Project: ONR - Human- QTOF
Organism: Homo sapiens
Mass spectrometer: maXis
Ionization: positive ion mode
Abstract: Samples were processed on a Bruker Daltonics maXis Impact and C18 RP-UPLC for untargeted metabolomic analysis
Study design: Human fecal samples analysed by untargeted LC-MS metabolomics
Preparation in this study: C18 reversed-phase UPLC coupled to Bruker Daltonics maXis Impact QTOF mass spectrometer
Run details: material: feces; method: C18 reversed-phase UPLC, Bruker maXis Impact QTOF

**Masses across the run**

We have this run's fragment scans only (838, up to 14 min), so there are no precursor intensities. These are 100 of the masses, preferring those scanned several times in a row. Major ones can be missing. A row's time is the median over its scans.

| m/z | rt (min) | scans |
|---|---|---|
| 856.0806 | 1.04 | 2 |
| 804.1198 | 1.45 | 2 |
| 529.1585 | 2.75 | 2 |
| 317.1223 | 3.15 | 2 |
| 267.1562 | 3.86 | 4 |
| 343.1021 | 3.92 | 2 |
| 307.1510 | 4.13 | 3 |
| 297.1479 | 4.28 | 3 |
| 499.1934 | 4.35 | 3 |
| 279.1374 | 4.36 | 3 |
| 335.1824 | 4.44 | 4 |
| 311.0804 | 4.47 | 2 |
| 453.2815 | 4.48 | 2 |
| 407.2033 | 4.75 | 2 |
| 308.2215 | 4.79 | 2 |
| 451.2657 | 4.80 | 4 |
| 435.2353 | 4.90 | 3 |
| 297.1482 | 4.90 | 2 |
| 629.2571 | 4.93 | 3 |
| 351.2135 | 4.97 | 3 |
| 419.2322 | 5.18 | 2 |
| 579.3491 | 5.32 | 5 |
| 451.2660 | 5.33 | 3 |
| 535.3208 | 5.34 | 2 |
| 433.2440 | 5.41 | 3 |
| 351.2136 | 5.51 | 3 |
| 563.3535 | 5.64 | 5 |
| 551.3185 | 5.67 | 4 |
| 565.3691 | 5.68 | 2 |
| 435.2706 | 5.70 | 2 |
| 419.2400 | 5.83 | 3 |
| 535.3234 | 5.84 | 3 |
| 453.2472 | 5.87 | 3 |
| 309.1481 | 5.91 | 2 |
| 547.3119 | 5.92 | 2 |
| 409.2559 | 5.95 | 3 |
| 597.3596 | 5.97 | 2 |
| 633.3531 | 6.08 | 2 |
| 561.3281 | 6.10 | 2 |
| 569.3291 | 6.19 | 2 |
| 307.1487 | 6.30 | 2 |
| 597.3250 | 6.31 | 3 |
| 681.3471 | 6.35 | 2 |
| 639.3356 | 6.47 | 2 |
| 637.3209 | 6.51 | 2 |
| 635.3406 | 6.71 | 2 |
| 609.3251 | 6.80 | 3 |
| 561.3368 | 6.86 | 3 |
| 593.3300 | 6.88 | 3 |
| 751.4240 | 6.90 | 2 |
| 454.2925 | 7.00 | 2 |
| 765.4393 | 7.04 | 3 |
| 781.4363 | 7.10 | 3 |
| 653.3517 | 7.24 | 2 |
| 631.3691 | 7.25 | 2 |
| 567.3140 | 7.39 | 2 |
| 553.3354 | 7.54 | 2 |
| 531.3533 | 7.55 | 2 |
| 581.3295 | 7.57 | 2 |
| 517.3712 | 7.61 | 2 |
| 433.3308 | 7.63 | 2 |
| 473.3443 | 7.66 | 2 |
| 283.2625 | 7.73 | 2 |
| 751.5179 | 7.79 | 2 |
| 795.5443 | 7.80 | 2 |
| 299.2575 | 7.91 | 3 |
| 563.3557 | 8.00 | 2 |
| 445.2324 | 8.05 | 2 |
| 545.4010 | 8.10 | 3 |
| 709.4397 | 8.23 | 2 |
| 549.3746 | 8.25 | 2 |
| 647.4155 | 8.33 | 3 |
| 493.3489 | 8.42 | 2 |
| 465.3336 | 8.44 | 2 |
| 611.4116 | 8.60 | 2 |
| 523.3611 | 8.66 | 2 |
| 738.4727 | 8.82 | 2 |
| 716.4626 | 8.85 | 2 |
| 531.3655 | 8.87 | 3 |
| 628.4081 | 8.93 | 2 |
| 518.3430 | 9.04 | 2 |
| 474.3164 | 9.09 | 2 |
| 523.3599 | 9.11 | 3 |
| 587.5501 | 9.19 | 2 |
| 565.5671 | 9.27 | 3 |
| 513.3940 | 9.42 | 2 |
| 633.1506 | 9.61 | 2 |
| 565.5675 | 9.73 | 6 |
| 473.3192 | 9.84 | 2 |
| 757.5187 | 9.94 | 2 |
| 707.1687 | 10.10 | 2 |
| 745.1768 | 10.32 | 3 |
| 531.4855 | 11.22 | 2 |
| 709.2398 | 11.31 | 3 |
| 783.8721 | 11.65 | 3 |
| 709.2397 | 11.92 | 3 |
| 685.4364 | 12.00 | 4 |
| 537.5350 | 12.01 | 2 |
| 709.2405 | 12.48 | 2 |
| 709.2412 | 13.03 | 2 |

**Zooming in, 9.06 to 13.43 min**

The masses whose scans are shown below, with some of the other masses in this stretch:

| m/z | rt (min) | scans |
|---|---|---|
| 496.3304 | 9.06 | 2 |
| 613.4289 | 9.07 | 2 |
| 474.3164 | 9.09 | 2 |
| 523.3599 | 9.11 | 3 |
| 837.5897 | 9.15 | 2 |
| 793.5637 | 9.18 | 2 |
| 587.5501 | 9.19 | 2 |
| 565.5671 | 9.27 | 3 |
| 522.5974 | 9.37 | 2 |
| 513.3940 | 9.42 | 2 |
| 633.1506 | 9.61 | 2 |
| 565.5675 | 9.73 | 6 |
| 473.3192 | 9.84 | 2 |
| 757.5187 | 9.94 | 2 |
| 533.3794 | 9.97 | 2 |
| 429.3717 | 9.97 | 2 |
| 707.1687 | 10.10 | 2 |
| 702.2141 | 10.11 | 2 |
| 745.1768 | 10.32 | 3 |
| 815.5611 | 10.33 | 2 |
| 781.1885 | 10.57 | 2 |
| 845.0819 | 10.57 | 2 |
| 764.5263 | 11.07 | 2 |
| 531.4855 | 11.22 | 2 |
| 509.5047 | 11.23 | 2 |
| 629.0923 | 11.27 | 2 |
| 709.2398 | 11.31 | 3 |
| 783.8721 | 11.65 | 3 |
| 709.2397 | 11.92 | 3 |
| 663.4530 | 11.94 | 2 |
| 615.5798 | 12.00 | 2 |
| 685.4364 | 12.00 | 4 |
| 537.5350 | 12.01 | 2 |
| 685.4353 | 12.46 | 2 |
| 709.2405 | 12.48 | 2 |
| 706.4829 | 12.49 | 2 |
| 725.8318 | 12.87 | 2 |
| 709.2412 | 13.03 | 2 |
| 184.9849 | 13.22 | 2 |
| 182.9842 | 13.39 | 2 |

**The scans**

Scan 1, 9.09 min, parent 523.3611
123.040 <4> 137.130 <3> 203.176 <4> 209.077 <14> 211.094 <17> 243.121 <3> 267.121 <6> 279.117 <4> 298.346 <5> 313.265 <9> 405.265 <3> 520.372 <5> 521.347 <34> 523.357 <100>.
Ion formula probably C28H52NaO7+. A better scan would help confirm this.

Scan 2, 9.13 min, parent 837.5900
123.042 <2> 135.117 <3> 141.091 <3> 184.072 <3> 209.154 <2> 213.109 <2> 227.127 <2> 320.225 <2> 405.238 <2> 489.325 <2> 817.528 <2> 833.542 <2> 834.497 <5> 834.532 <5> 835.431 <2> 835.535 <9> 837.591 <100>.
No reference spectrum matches. Formula: undetermined. Small ions: 141.091 C8H13O2+, 135.117 C10H15+.

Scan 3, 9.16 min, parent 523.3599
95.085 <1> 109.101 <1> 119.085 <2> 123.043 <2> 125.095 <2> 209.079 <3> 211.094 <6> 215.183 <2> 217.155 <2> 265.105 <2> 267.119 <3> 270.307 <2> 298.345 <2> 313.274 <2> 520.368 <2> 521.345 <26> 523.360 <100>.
Ion formula probably C28H52NaO7+.

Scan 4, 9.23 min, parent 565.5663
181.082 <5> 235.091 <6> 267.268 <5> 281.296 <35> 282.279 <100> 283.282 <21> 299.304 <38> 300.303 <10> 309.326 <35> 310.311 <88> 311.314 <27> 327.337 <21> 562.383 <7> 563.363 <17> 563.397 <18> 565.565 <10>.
[M+H]+ of C36H72N2O2; probably N-[2-(hexadecanoylamino)ethyl]octadecanamide, CCCCCCCCCCCCCCCCCC(=O)NCCNC(=O)CCCCCCCCCCCCCCC or a near isomer.

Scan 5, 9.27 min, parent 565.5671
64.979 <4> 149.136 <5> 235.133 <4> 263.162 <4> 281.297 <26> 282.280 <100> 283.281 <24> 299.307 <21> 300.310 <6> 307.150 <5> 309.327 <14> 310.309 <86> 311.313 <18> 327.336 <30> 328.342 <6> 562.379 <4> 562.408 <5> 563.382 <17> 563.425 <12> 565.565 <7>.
Likely formula C36H72N2O2 ([M+H]+, ion C36H73N2O2+). A better scan would help confirm this.
Peak formulas, by exact mass: 282.280 = C18H36NO+; 309.327 = C20H41N2+; 310.309 = C20H40NO+; 327.336 = C20H43N2O+; 565.565 = C36H73N2O2+ (precursor)
Structure candidates for C36H72N2O2 [M+H]+, most likely first: N-[2-(hexadecanoylamino)ethyl]octadecanamide, CCCCCCCCCCCCCCCCCC(=O)NCCNC(=O)CCCCCCCCCCCCCCC: 0.20; N-[4-(hexadecanoylamino)butyl]hexadecanamide, CCCCCCCCCCCCCCCC(=O)NCCCCNC(=O)CCCCCCCCCCCCCCC: 0.07; not listed: 0.73

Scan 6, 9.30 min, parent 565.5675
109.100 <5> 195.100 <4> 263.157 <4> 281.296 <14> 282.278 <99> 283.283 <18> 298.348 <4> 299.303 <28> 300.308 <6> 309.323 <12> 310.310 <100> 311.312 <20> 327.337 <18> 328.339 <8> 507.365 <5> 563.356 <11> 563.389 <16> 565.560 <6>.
Likely formula C36H72N2O2 ([M+H]+, ion C36H73N2O2+). A better scan would help confirm this.
Peak formulas, by exact mass: 282.278 = C18H36NO+; 310.310 = C20H40NO+; 327.337 = C20H43N2O+; 565.560 = C36H73N2O2+ (precursor)
Structure candidates for C36H72N2O2 [M+H]+, most likely first: N-[2-(hexadecanoylamino)ethyl]octadecanamide, CCCCCCCCCCCCCCCCCC(=O)NCCNC(=O)CCCCCCCCCCCCCCC: 0.20; N-[4-(hexadecanoylamino)butyl]hexadecanamide, CCCCCCCCCCCCCCCC(=O)NCCCCNC(=O)CCCCCCCCCCCCCCC: 0.07; not listed: 0.73

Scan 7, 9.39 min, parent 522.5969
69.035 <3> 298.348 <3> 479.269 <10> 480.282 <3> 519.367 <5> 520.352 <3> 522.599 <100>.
Ion formula probably C36H76N+. A better scan would help confirm this.

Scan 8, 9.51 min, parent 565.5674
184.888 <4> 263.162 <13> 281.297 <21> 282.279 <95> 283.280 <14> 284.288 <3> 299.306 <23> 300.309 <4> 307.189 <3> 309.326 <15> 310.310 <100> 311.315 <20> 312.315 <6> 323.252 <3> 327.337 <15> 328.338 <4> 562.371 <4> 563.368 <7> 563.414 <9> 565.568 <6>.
Likely formula C36H72N2O2 ([M+H]+, ion C36H73N2O2+). A better scan would help confirm this.
Peak formulas, by exact mass: 282.279 = C18H36NO+; 299.306 = C18H39N2O+; 309.326 = C20H41N2+; 310.310 = C20H40NO+; 327.337 = C20H43N2O+; 565.568 = C36H73N2O2+ (precursor)
Structure candidates for C36H72N2O2 [M+H]+, most likely first: N-[2-(hexadecanoylamino)ethyl]octadecanamide, CCCCCCCCCCCCCCCCCC(=O)NCCNC(=O)CCCCCCCCCCCCCCC: 0.16; N-[4-(hexadecanoylamino)butyl]hexadecanamide, CCCCCCCCCCCCCCCC(=O)NCCCCNC(=O)CCCCCCCCCCCCCCC: 0.08; not listed: 0.76

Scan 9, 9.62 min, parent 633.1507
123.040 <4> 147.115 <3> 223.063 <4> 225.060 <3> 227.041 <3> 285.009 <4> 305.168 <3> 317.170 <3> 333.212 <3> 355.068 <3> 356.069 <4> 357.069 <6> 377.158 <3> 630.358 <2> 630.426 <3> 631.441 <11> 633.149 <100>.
Reads as siloxane background ion. A better scan would help confirm this.

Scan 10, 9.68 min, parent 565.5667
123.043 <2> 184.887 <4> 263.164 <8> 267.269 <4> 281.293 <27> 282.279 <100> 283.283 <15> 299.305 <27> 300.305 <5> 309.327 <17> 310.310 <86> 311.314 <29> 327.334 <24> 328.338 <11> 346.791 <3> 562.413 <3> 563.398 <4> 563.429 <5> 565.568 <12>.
[M+H]+ of C36H72N2O2; probably N-[2-(hexadecanoylamino)ethyl]octadecanamide, CCCCCCCCCCCCCCCCCC(=O)NCCNC(=O)CCCCCCCCCCCCCCC or a near isomer.
Peak formulas, by exact mass: 282.279 = C18H36NO+; 299.305 = C18H39N2O+; 309.327 = C20H41N2+; 310.310 = C20H40NO+; 565.568 = C36H73N2O2+ (precursor)

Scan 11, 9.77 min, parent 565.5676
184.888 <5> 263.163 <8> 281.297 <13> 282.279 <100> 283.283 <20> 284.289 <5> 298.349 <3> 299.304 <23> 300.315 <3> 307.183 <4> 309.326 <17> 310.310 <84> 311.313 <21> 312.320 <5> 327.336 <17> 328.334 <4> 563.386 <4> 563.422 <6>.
[M+H]+ of C36H72N2O2; probably N-[2-(hexadecanoylamino)ethyl]octadecanamide, CCCCCCCCCCCCCCCCCC(=O)NCCNC(=O)CCCCCCCCCCCCCCC or a near isomer. Likely class: Fatty Acyls.
Peak formulas, by exact mass: 282.279 = C18H36NO+; 309.326 = C20H41N2+; 310.310 = C20H40NO+; 327.336 = C20H43N2O+

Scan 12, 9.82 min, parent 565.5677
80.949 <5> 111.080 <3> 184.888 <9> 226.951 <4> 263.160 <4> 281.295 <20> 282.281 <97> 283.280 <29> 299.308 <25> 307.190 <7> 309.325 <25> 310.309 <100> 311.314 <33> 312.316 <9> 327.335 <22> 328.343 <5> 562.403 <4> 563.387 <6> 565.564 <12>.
Ion formula probably C36H73N2O2+. A better scan would help confirm this.

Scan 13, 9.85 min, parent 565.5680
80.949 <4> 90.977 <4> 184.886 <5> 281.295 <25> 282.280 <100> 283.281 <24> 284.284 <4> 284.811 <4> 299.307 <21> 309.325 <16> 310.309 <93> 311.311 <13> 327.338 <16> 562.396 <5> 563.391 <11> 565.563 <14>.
Ion formula probably C36H73N2O2+. A better scan would help confirm this.

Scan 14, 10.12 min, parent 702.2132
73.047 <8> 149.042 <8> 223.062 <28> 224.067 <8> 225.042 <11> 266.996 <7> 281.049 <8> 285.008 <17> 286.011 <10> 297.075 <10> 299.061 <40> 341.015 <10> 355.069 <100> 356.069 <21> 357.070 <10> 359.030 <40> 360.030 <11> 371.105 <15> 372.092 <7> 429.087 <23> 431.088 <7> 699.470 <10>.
Reads as siloxane background ion.

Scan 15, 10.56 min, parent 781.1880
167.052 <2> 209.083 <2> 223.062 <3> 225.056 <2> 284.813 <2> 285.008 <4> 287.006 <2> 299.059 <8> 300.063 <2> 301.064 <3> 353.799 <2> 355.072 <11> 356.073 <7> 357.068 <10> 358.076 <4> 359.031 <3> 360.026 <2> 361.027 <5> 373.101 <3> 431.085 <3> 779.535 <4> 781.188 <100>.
Reads as siloxane background ion.

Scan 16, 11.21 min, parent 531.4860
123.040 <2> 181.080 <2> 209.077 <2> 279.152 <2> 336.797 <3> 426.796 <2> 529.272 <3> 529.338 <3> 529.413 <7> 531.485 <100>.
Ion formula C32H64N2NaO2+; adduct and structure open. This ion alone may not settle the call.

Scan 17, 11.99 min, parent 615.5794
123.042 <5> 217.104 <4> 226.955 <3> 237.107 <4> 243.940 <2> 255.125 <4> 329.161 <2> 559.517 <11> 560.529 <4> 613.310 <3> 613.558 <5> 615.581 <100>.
Reads as inorganic or metal-containing ion. A better scan would help confirm this.

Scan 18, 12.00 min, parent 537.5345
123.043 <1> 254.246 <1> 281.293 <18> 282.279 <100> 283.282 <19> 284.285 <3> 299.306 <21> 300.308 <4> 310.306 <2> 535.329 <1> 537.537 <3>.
[M+H]+ of C34H68N2O2; a weak lead is N-[2-(hexadecanoylamino)ethyl]hexadecanamide, CCCCCCCCCCCCCCCC(=O)NCCNC(=O)CCCCCCCCCCCCCCC or something close to it.
Peak formulas, by exact mass: 282.279 = C18H36NO+; 299.306 = C18H39N2O+; 537.537 = C34H69N2O2+ (precursor)

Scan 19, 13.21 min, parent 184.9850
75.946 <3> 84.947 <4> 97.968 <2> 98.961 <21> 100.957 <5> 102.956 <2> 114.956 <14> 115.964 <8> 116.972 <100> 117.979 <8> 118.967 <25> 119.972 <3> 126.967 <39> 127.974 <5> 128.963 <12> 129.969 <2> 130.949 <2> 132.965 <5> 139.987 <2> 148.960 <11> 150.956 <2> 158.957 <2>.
Reads as inorganic or metal-containing ion.

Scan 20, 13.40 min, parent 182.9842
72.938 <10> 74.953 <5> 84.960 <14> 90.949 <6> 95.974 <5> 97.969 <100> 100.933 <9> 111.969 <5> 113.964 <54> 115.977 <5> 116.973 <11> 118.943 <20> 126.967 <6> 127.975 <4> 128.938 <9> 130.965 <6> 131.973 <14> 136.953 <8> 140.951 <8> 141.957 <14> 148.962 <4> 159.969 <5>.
Reads as inorganic or metal-containing ion.

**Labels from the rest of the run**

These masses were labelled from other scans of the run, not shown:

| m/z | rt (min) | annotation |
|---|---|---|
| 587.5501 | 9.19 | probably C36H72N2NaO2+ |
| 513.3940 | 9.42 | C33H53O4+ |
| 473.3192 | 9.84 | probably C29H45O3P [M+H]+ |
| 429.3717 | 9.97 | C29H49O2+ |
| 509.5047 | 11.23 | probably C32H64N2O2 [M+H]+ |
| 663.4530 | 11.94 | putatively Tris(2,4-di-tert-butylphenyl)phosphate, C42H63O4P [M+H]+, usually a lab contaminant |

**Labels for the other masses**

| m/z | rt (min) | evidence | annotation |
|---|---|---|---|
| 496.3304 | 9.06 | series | likely an ethoxylated polymer, in a series with steps of C2H4O |
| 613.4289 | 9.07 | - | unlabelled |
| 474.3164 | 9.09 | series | likely an ethoxylated polymer, in a series with steps of C2H4O |
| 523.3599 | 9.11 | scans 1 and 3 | tentatively C28H52NaO7+ |
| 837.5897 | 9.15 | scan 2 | unlabelled |
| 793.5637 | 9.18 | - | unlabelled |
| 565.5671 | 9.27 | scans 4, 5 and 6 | likely N-[2-(hexadecanoylamino)ethyl]octadecanamide or an isomer, C36H72N2O2 [M+H]+, usually a lab contaminant |
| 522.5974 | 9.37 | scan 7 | tentatively C36H76N+ |
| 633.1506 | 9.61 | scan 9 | probably a siloxane background ion |
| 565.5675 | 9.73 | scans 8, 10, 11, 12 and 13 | likely N-[2-(hexadecanoylamino)ethyl]octadecanamide or an isomer, C36H72N2O2 [M+H]+, usually a lab contaminant |
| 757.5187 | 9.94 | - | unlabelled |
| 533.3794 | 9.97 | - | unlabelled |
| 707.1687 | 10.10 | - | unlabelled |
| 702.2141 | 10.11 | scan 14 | probably a siloxane background ion |
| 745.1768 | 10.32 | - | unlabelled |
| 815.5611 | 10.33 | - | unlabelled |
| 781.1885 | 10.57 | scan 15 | probably a siloxane background ion |
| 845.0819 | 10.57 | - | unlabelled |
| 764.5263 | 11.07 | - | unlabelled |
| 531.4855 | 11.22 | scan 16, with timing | probably [M+Na]+ of the molecule that gives 509.5047 (C32H64N2O2) |
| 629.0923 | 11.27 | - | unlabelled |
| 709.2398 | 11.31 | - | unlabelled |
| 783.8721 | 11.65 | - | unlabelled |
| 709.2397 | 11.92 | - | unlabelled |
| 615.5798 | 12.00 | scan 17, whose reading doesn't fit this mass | unlabelled |
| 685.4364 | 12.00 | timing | probably [M+Na]+ of the molecule that gives 663.4530 (putatively Tris(2,4-di-tert-butylphenyl)phosphate), usually a lab contaminant |
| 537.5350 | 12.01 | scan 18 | tentatively N-[2-(hexadecanoylamino)ethyl]hexadecanamide or an isomer, C34H68N2O2 [M+H]+, usually a lab contaminant |
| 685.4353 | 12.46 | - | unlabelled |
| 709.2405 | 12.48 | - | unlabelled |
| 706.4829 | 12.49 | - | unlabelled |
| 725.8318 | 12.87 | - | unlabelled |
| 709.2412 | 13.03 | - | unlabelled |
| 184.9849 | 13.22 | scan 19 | probably an inorganic or metal-containing ion |
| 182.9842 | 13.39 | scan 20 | probably an inorganic or metal-containing ion |

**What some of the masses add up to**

- At 11.23 min, 2 masses probably come from one molecule, C32H64N2O2: 509.5047 [M+H]+ and 531.4855 [M+Na]+.
- At 11.94 min, 2 masses probably come from one molecule, putatively Tris(2,4-di-tert-butylphenyl)phosphate (C42H63O4P), usually a lab contaminant: 663.4530 [M+H]+ and 685.4364 [M+Na]+.